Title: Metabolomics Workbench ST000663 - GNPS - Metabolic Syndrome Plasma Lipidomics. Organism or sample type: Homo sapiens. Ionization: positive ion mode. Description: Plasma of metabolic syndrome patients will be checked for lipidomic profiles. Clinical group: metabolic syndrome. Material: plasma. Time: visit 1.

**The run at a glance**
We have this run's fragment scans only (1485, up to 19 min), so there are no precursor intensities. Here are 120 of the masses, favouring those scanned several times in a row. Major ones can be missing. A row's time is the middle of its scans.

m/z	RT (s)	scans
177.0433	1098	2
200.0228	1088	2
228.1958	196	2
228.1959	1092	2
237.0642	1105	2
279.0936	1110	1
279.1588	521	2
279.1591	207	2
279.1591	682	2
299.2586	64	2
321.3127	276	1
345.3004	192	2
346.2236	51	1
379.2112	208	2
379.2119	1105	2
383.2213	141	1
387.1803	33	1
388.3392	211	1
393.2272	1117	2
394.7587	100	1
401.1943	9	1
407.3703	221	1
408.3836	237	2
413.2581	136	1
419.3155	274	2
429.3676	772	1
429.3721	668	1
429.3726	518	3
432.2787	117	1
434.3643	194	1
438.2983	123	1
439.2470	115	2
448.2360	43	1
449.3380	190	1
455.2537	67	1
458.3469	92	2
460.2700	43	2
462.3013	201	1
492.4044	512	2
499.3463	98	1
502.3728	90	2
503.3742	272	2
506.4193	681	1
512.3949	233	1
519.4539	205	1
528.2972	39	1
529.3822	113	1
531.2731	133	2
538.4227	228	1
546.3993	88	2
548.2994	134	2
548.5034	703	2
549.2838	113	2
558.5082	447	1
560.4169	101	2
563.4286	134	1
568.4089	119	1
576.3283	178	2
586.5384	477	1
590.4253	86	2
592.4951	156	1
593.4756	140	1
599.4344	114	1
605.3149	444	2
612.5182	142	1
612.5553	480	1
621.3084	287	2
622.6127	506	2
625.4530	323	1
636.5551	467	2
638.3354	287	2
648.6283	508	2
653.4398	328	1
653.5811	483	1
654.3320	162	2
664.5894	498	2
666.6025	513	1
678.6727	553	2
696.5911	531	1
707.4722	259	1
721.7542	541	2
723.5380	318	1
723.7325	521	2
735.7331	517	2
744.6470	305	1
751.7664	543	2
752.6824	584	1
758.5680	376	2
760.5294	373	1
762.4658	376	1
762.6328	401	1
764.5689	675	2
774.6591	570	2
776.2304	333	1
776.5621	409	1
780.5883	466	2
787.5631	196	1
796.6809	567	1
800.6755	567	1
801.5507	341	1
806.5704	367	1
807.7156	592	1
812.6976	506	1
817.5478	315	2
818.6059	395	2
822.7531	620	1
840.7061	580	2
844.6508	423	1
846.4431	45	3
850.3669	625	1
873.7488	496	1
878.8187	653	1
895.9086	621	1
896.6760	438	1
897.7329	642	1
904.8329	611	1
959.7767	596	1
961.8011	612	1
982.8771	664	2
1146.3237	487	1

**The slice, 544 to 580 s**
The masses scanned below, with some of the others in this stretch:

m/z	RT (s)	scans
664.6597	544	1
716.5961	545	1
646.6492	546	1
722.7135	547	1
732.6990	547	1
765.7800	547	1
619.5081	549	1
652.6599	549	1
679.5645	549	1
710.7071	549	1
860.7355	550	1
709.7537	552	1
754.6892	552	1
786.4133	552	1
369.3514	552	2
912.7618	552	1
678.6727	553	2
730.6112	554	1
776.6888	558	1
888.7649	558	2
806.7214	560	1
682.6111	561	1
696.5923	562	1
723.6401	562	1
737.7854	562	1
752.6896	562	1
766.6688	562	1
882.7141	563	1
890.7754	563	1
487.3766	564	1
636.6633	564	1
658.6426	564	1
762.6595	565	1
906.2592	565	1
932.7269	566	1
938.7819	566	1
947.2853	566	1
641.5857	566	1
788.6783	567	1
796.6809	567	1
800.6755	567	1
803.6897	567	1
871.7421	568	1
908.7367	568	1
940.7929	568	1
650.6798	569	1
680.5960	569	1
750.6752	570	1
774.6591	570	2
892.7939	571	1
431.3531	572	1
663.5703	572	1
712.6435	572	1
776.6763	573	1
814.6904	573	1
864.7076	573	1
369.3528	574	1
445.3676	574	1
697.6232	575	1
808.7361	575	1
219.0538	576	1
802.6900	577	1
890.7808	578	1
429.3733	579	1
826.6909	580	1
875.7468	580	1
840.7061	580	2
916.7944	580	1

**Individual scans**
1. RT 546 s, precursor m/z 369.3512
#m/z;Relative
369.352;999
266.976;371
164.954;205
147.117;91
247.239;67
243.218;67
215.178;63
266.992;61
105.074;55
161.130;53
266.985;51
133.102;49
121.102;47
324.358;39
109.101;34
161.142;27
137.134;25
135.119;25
The ion is C27H45+. This scan alone may not settle the call.

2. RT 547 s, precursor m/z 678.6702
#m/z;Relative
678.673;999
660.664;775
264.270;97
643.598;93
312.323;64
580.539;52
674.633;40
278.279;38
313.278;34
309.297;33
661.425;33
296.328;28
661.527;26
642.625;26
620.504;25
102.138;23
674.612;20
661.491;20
A weak lead: Cer 44:1;O2, C44H87NO3, [M+H]+. This scan alone may not settle the call.
Annotated peaks: m/z 678.673 C44H88NO3+ precursor | m/z 660.664 C44H86NO2+ (H2O lost) | m/z 264.270 C18H34N+

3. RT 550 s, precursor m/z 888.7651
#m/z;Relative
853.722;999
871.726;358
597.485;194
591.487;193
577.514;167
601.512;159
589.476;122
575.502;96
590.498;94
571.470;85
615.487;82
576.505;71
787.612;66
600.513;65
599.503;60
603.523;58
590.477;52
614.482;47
The ion is C55H102NO7+.

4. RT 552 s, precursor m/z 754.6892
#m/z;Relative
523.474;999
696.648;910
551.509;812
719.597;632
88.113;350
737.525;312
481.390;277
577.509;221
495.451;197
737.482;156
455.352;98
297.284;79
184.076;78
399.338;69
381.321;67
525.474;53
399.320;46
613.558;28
The ion is C46H92NO6+.

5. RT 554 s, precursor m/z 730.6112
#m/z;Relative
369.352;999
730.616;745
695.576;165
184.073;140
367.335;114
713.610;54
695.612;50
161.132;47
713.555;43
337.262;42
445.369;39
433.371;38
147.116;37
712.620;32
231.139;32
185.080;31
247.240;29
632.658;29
Likely the lipid CE 22:6;O (C49H76O3, [M+NH4]+). This scan alone may not settle the call.
Annotated peaks: m/z 730.616 C49H80NO3+ precursor | m/z 695.576 C49H75O2+ (H2O + NH3 lost) | m/z 369.352 C27H45+ | m/z 367.335 C27H43+ | m/z 161.132 C12H17+

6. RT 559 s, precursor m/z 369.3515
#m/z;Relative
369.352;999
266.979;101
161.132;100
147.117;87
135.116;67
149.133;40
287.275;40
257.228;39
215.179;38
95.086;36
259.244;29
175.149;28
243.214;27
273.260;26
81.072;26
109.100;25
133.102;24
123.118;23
The ion is C27H45+.
Annotated peaks: m/z 369.352 C27H45+ precursor | m/z 287.275 C21H35+ (C6H10 lost) | m/z 257.228 C19H29+ | m/z 215.179 C16H23+ | m/z 175.149 C13H19+ | m/z 161.132 C12H17+ | m/z 149.133 C11H17+ | m/z 147.117 C11H15+ | m/z 135.116 C10H15+ | m/z 95.086 C7H11+
Chance of each structure: Cholesterol, CC(C)CCCC(C)C1CCC2C3CC=C4CC(O)CCC4(C)C3CCC12C as [M+H-H2O]+: 0.26 | CCCCCCC(C)C1CCC2C3CC=C4CC(O)CCC4(C)C3CCC12C as [M+H-H2O]+: 0.11 | 5-beta-cholestan-3-beta,6-beta-diol, CC(C)CCCC(C)C1CCC2C3CC(O)C4CC(O)CCC4(C)C3CCC12C as [M+H-2H2O]+: 0.08 | 5alpha-Hydroxycholesterol, CC(C)CCCC(C)C1CCC2C3CCC4(O)CC(O)CCC4(C)C3CCC12C as [M+H-2H2O]+: 0.06 | CC(C)CCCC(C)C1CCC2C3CC(O)C4=CCCCC4(C)C3CCC12C as [M+H-H2O]+: 0.05 | not listed: 0.44

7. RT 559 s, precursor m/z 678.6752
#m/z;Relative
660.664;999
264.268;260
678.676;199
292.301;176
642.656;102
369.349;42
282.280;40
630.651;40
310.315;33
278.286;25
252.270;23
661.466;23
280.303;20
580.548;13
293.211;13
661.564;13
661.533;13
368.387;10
A weak lead: Cer 44:1;O2, C44H87NO3, [M+H]+.
Annotated peaks: m/z 678.676 C44H88NO3+ precursor | m/z 660.664 C44H86NO2+ (H2O lost) | m/z 642.656 C44H84NO+ (2 H2O lost) | m/z 292.301 C20H38N+ | m/z 282.280 C18H36NO+ | m/z 264.268 C18H34N+

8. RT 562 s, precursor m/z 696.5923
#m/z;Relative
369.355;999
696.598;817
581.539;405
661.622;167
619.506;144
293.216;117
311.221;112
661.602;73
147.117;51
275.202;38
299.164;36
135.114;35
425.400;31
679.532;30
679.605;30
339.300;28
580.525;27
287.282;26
The ion is C45H78NO4+. This scan alone may not settle the call.

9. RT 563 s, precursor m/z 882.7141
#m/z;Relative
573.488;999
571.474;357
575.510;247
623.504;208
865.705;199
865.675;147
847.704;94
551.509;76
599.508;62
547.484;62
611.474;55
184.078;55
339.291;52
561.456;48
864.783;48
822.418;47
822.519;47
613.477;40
Best ion formula, uncertain: C55H96NO7+. This scan alone may not settle the call.
Annotated peaks: m/z 623.504 C41H67O4+ | m/z 573.488 C37H65O4+ | m/z 571.474 C37H63O4+ | m/z 339.291 C21H39O3+

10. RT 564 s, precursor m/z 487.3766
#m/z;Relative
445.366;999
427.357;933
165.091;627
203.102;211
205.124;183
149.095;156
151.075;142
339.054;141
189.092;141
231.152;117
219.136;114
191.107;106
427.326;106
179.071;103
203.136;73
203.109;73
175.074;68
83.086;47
Mass differences fit C2H2O to 445.366, C2H4O2 to 427.357.

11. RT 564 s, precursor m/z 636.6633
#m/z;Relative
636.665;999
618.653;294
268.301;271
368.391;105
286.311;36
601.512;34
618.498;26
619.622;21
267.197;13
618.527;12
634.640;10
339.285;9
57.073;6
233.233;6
Tentatively N-[(2S,3R)-3-hydroxyoctadecan-2-yl]tetracosanamide, CCCCCCCCCCCCCCCCCCCCCCCC(=O)NC(C)C(O)CCCCCCCCCCCCCCC or a related isomer (C42H85NO2, [M+H]+).
Annotated peaks: m/z 636.665 C42H86NO2+ precursor | m/z 618.653 C42H84NO+ (H2O lost) | m/z 368.391 C24H50NO+ | m/z 286.311 C18H40NO+ | m/z 268.301 C18H38N+

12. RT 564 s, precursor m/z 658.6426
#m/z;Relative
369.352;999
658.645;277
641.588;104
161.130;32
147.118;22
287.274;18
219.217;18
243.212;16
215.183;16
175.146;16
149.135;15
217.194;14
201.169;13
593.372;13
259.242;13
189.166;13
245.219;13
Appears at about the same time as scan 11, and the two masses fit one molecule, C42H85NO2, as [M+H]+ there and [M+Na]+ here. The ion is then C42H85NNaO2+.

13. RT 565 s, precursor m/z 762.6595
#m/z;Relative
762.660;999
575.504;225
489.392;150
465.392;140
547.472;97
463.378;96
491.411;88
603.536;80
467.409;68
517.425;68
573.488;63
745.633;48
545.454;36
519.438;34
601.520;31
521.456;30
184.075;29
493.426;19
triacylglycerol; TG 44:3; C47H84O6; [M+NH4]+. Sum composition; the individual chains are not resolved.
Annotated peaks: m/z 762.660 C47H88NO6+ precursor | m/z 745.633 C47H85O6+ (NH3 lost) | m/z 603.536 C39H71O4+ | m/z 601.520 C39H69O4+ | m/z 575.504 C37H67O4+ | m/z 573.488 C37H65O4+ | m/z 547.472 C35H63O4+ | m/z 545.454 C35H61O4+ | m/z 521.456 C33H61O4+ | m/z 519.438 C33H59O4+ | m/z 517.425 C33H57O4+ | m/z 493.426 C31H57O4+ | m/z 491.411 C31H55O4+ | m/z 489.392 C31H53O4+ | m/z 467.409 C29H55O4+ | m/z 465.392 C29H53O4+ | m/z 463.378 C29H51O4+

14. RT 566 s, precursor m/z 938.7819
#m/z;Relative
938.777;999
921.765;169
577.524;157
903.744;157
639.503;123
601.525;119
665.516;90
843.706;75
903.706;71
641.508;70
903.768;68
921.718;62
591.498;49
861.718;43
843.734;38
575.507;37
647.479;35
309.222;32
Best ion formula, uncertain: C59H104NO7+. This scan alone may not settle the call.
Annotated peaks: m/z 938.777 C59H104NO7+ precursor | m/z 903.768 C59H101NO5+• | m/z 903.744 C59H99O6+ (H2O + NH3 lost) | m/z 861.718 C56H95NO5+• | m/z 843.734 C53H97NO6+• | m/z 843.706 C53H95O7+ (C6H9N lost) | m/z 665.516 C43H69O5+ | m/z 647.479 C38H65NO7+• | m/z 639.503 C41H67O5+ | m/z 591.498 C37H67O5+ | m/z 577.524 C40H67NO+• | m/z 309.222 C22H29O+

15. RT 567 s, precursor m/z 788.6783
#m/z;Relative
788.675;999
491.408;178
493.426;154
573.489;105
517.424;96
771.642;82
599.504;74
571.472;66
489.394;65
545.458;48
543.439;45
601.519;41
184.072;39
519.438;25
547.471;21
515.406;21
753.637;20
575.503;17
The ion is C49H90NO6+.
Annotated peaks: m/z 788.675 C49H90NO6+ precursor | m/z 753.637 C49H85O5+ (H2O + NH3 lost) | m/z 601.519 C39H69O4+ | m/z 599.504 C39H67O4+ | m/z 575.503 C37H67O4+ | m/z 573.489 C37H65O4+ | m/z 571.472 C37H63O4+ | m/z 547.471 C35H63O4+ | m/z 545.458 C35H61O4+ | m/z 543.439 C35H59O4+ | m/z 519.438 C33H59O4+ | m/z 517.424 C33H57O4+ | m/z 493.426 C31H57O4+ | m/z 491.408 C31H55O4+ | m/z 489.394 C31H53O4+

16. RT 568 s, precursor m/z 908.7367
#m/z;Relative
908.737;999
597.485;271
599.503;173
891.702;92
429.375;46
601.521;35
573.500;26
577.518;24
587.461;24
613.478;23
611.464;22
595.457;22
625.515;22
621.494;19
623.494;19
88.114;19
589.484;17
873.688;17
Ion C57H98NO7+, likely [M+NH4]+ of C57H94O7; structure open.
Annotated peaks: m/z 908.737 C57H98NO7+ precursor | m/z 891.702 C57H95O7+ (NH3 lost) | m/z 611.464 C39H63O5+ | m/z 601.521 C39H69O4+ | m/z 599.503 C39H67O4+ | m/z 597.485 C39H65O4+ | m/z 595.457 C35H63O7+ | m/z 589.484 C37H65O5+ | m/z 577.518 C37H69O4+ | m/z 429.375 C29H49O2+

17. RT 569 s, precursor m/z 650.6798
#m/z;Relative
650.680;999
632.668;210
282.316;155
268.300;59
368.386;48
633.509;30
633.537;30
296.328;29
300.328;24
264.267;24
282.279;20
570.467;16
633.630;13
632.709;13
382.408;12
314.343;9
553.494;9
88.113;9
Ion C43H88NO2+, likely [M+H]+ of C43H87NO2; structure open.
Annotated peaks: m/z 650.680 C43H88NO2+ precursor | m/z 632.668 C43H86NO+ (H2O lost) | m/z 314.343 C20H44NO+ | m/z 300.328 C19H42NO+ | m/z 282.316 C19H40N+ | m/z 282.279 C18H36NO+ | m/z 268.300 C18H38N+ | m/z 88.113 C5H14N+
Chance of each structure for C43H87NO2 [M+H]+: CCCCCCCCCCCCCCCCCCCCCCCC(=O)NC(CC)C(O)CCCCCCCCCCCCCCC (in silico): 0.08 | CCCCCCCCCCCCCCCCCCCCCCCC(=O)NC(C)C(O)CCCCCCCCCCCCCCCC (in silico): 0.07 | not listed: 0.85

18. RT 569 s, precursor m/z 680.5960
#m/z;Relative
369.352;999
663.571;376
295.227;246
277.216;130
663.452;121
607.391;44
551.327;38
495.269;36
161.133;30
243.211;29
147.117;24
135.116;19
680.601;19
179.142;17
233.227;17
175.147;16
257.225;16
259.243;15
Ion C45H78NO3+, likely [M+NH4]+ of C45H74O3; structure open. Class: Steroids and steroid derivatives.
Annotated peaks: m/z 680.601 C45H78NO3+ precursor | m/z 663.571 C45H75O3+ (NH3 lost) | m/z 369.352 C27H45+ | m/z 295.227 C18H31O3+ | m/z 277.216 C18H29O2+
Chance of each structure for C45H74O3 [M+NH4]+: CCCCCc1oc(CCCCCCC(=O)OC2CCC3(C)C(=CCC4C3CCC3(C)C(C(C)CCCC(C)C)CCC43)C2)c(C)c1C: 0.14 | CCCc1oc(CCCCCCCCC(=O)OC2CCC3(C)C(=CCC4C3CCC3(C)C(C(C)CCCC(C)C)CCC43)C2)c(C)c1C: 0.10 | not listed: 0.76

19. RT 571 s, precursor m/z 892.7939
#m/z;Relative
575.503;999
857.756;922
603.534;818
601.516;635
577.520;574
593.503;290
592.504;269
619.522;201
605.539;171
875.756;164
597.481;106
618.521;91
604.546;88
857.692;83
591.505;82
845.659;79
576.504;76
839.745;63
The ion is C55H106NO7+.
Annotated peaks: m/z 857.756 C55H101O6+ (H2O + NH3 lost) | m/z 839.745 C55H99O5+ (2 H2O + NH3 lost) | m/z 603.534 C39H71O4+ | m/z 593.503 C36H67NO5+• | m/z 592.504 C37H68O5+• | m/z 577.520 C37H69O4+ | m/z 575.503 C37H67O4+

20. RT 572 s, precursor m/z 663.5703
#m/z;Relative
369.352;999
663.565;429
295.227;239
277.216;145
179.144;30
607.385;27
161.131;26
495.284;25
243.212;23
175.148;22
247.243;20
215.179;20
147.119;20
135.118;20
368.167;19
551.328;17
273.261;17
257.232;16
Elutes with scan 18, and together they fit one molecule, C45H74O3, as [M+NH4]+ there and [M+H]+ here. So this ion is probably C45H75O3+.
Annotated peaks: m/z 663.565 C45H75O3+ precursor | m/z 369.352 C27H45+ | m/z 295.227 C18H31O3+ | m/z 277.216 C18H29O2+
Chance of each structure for C45H74O3 [M+H]+: CCCCCc1oc(CCCCCCC(=O)OC2CCC3(C)C(=CCC4C3CCC3(C)C(C(C)CCCC(C)C)CCC43)C2)c(C)c1C: 0.14 | not listed: 0.86

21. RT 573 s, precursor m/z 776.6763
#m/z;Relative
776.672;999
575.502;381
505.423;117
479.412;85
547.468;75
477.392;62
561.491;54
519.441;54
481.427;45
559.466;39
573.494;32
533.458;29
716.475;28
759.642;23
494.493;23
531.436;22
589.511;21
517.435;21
Level 3: TG 45:3 | C48H86O6 | [M+NH4]+.
Annotated peaks: m/z 776.672 C48H90NO6+ precursor | m/z 575.502 C37H67O4+ | m/z 561.491 C36H65O4+ | m/z 533.458 C34H61O4+ | m/z 519.441 C33H59O4+ | m/z 505.423 C32H57O4+ | m/z 494.493 C32H64NO2+ | m/z 481.427 C30H57O4+ | m/z 479.412 C30H55O4+ | m/z 477.392 C30H53O4+

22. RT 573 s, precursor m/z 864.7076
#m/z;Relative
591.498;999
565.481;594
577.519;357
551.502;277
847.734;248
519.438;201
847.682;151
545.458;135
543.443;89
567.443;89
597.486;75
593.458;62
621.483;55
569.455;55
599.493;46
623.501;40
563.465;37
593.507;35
Best ion formula, uncertain: C55H94NO6+.
Annotated peaks: m/z 847.682 C55H91O6+ (NH3 lost) | m/z 597.486 C39H65O4+ | m/z 593.458 C39H61O4+ | m/z 591.498 C37H67O5+ | m/z 577.519 C37H69O4+ | m/z 569.455 C37H61O4+ | m/z 567.443 C37H59O4+ | m/z 565.481 C35H65O5+ | m/z 551.502 C35H67O4+ | m/z 545.458 C35H61O4+ | m/z 543.443 C35H59O4+ | m/z 519.438 C33H59O4+

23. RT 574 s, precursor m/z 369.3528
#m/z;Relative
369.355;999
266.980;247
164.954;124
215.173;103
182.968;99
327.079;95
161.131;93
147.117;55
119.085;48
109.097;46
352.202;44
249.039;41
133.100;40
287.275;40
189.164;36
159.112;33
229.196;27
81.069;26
Small ions: 147.117 C11H15+, 133.100 C10H13+, 119.085 C9H11+, 81.069 C6H9+.

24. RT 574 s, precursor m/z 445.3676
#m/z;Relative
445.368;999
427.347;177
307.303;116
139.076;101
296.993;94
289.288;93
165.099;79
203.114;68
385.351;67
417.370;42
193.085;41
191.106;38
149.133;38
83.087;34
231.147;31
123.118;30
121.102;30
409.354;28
Best ion formula, uncertain: C29H49O3+. This scan alone may not settle the call.

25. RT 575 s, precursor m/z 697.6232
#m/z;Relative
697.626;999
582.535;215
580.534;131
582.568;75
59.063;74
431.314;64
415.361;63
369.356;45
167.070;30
Best ion formula, uncertain: C45H81N2O3+. Another ion of the same compound would help confirm this.
Annotated peaks: m/z 697.626 C45H81N2O3+ precursor | m/z 582.535 C40H70O2+• | m/z 580.534 C39H68N2O+• | m/z 167.070 C9H11O3+

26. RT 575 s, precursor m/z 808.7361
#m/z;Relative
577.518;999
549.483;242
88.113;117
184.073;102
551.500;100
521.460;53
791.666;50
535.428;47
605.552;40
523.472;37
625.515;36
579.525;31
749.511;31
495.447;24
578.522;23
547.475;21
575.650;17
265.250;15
The ion is C50H98NO6+.
Annotated peaks: m/z 577.518 C37H69O4+ | m/z 551.500 C35H67O4+ | m/z 521.460 C33H61O4+

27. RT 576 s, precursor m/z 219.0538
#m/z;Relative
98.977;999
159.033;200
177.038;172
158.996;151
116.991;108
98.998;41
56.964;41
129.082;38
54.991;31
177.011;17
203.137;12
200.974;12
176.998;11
Reads as metal adduct ion.

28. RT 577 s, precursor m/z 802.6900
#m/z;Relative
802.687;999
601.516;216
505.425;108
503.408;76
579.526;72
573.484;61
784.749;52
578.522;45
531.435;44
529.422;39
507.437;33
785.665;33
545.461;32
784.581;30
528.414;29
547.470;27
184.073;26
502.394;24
Lipid: TG 47:4 (C50H88O6, [M+NH4]+).
Annotated peaks: m/z 802.687 C50H92NO6+ precursor | m/z 785.665 C50H89O6+ (NH3 lost) | m/z 601.516 C39H69O4+ | m/z 547.470 C35H63O4+ | m/z 505.425 C32H57O4+ | m/z 503.408 C32H55O4+

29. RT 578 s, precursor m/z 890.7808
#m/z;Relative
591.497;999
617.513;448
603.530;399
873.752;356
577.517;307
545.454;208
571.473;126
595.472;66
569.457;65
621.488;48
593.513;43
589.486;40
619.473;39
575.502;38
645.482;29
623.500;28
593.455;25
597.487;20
Best ion formula, uncertain: C55H104NO7+.
Annotated peaks: m/z 873.752 C55H101O7+ (NH3 lost) | m/z 617.513 C39H69O5+ | m/z 593.513 C37H69O5+ | m/z 591.497 C37H67O5+ | m/z 577.517 C37H69O4+ | m/z 545.454 C35H61O4+

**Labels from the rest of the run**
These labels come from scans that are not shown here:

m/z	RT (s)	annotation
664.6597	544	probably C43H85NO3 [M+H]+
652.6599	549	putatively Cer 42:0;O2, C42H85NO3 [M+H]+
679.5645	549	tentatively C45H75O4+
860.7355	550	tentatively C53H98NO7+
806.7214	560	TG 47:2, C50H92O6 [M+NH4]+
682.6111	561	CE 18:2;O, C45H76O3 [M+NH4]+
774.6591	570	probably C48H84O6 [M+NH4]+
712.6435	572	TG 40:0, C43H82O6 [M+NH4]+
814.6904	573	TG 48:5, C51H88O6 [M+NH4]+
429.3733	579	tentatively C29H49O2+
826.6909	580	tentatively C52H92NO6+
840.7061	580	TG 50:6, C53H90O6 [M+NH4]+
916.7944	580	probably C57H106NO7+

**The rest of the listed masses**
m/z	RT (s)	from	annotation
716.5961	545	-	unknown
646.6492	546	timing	probably [M+H-H2O]+ of the molecule that gives 664.6597 (C43H85NO3)
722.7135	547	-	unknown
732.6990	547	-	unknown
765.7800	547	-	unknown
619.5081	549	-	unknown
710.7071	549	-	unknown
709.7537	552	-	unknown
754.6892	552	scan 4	probably C46H92NO6+
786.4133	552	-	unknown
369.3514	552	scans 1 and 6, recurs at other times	probably C27H45+ (perhaps background, or a peak's tail)
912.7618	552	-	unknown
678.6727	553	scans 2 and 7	tentatively Cer 44:1;O2, C44H87NO3 [M+H]+
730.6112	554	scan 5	likely CE 22:6;O, C49H76O3 [M+NH4]+
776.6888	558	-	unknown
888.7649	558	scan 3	probably C55H102NO7+
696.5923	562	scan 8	probably C45H78NO4+
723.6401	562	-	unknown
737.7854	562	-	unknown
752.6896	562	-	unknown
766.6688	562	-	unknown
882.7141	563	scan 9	tentatively C55H96NO7+
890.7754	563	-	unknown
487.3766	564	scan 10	unknown
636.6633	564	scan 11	tentatively N-[(2S,3R)-3-hydroxyoctadecan-2-yl]tetracosanamide or an isomer, C42H85NO2 [M+H]+
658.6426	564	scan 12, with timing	probably [M+Na]+ of the molecule that gives 636.6633 (C42H85NO2)
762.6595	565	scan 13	TG 44:3, C47H84O6 [M+NH4]+
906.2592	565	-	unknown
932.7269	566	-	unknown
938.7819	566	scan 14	tentatively C59H104NO7+
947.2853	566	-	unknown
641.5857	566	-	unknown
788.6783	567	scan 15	C49H90NO6+
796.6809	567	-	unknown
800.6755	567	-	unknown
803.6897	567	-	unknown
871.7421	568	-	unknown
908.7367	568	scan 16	probably C57H94O7 [M+NH4]+
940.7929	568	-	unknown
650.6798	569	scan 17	probably C43H87NO2 [M+H]+
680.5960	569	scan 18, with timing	probably [M+NH4]+ of the molecule that gives 663.5703 (C45H74O3)
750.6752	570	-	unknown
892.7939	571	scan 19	C55H106NO7+
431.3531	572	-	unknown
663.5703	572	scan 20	probably C45H74O3 [M+H]+
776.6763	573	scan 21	TG 45:3, C48H86O6 [M+NH4]+
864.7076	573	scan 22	tentatively C55H94NO6+
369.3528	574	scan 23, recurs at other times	unknown (perhaps background, or a peak's tail)
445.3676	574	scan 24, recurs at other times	tentatively C29H49O3+ (perhaps background, or a peak's tail)
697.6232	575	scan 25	tentatively C45H81N2O3+
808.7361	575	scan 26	C50H98NO6+
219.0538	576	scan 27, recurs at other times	probably a metal adduct ion (perhaps background, or a peak's tail)
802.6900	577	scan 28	TG 47:4, C50H88O6 [M+NH4]+
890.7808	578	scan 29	tentatively C55H104NO7+
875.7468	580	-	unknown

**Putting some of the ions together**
- At 544 s, 2 masses probably come from one molecule, C43H85NO3: 664.6597 [M+H]+ and 646.6492 [M+H-H2O]+.
- At 564 s, 2 masses probably come from one molecule, tentatively N-[(2S,3R)-3-hydroxyoctadecan-2-yl]tetracosanamide or an isomer (C42H85NO2): 636.6633 [M+H]+ and 658.6426 [M+Na]+.
- At 572 s, 2 masses probably come from one molecule, C45H74O3: 663.5703 [M+H]+ and 680.5960 [M+NH4]+.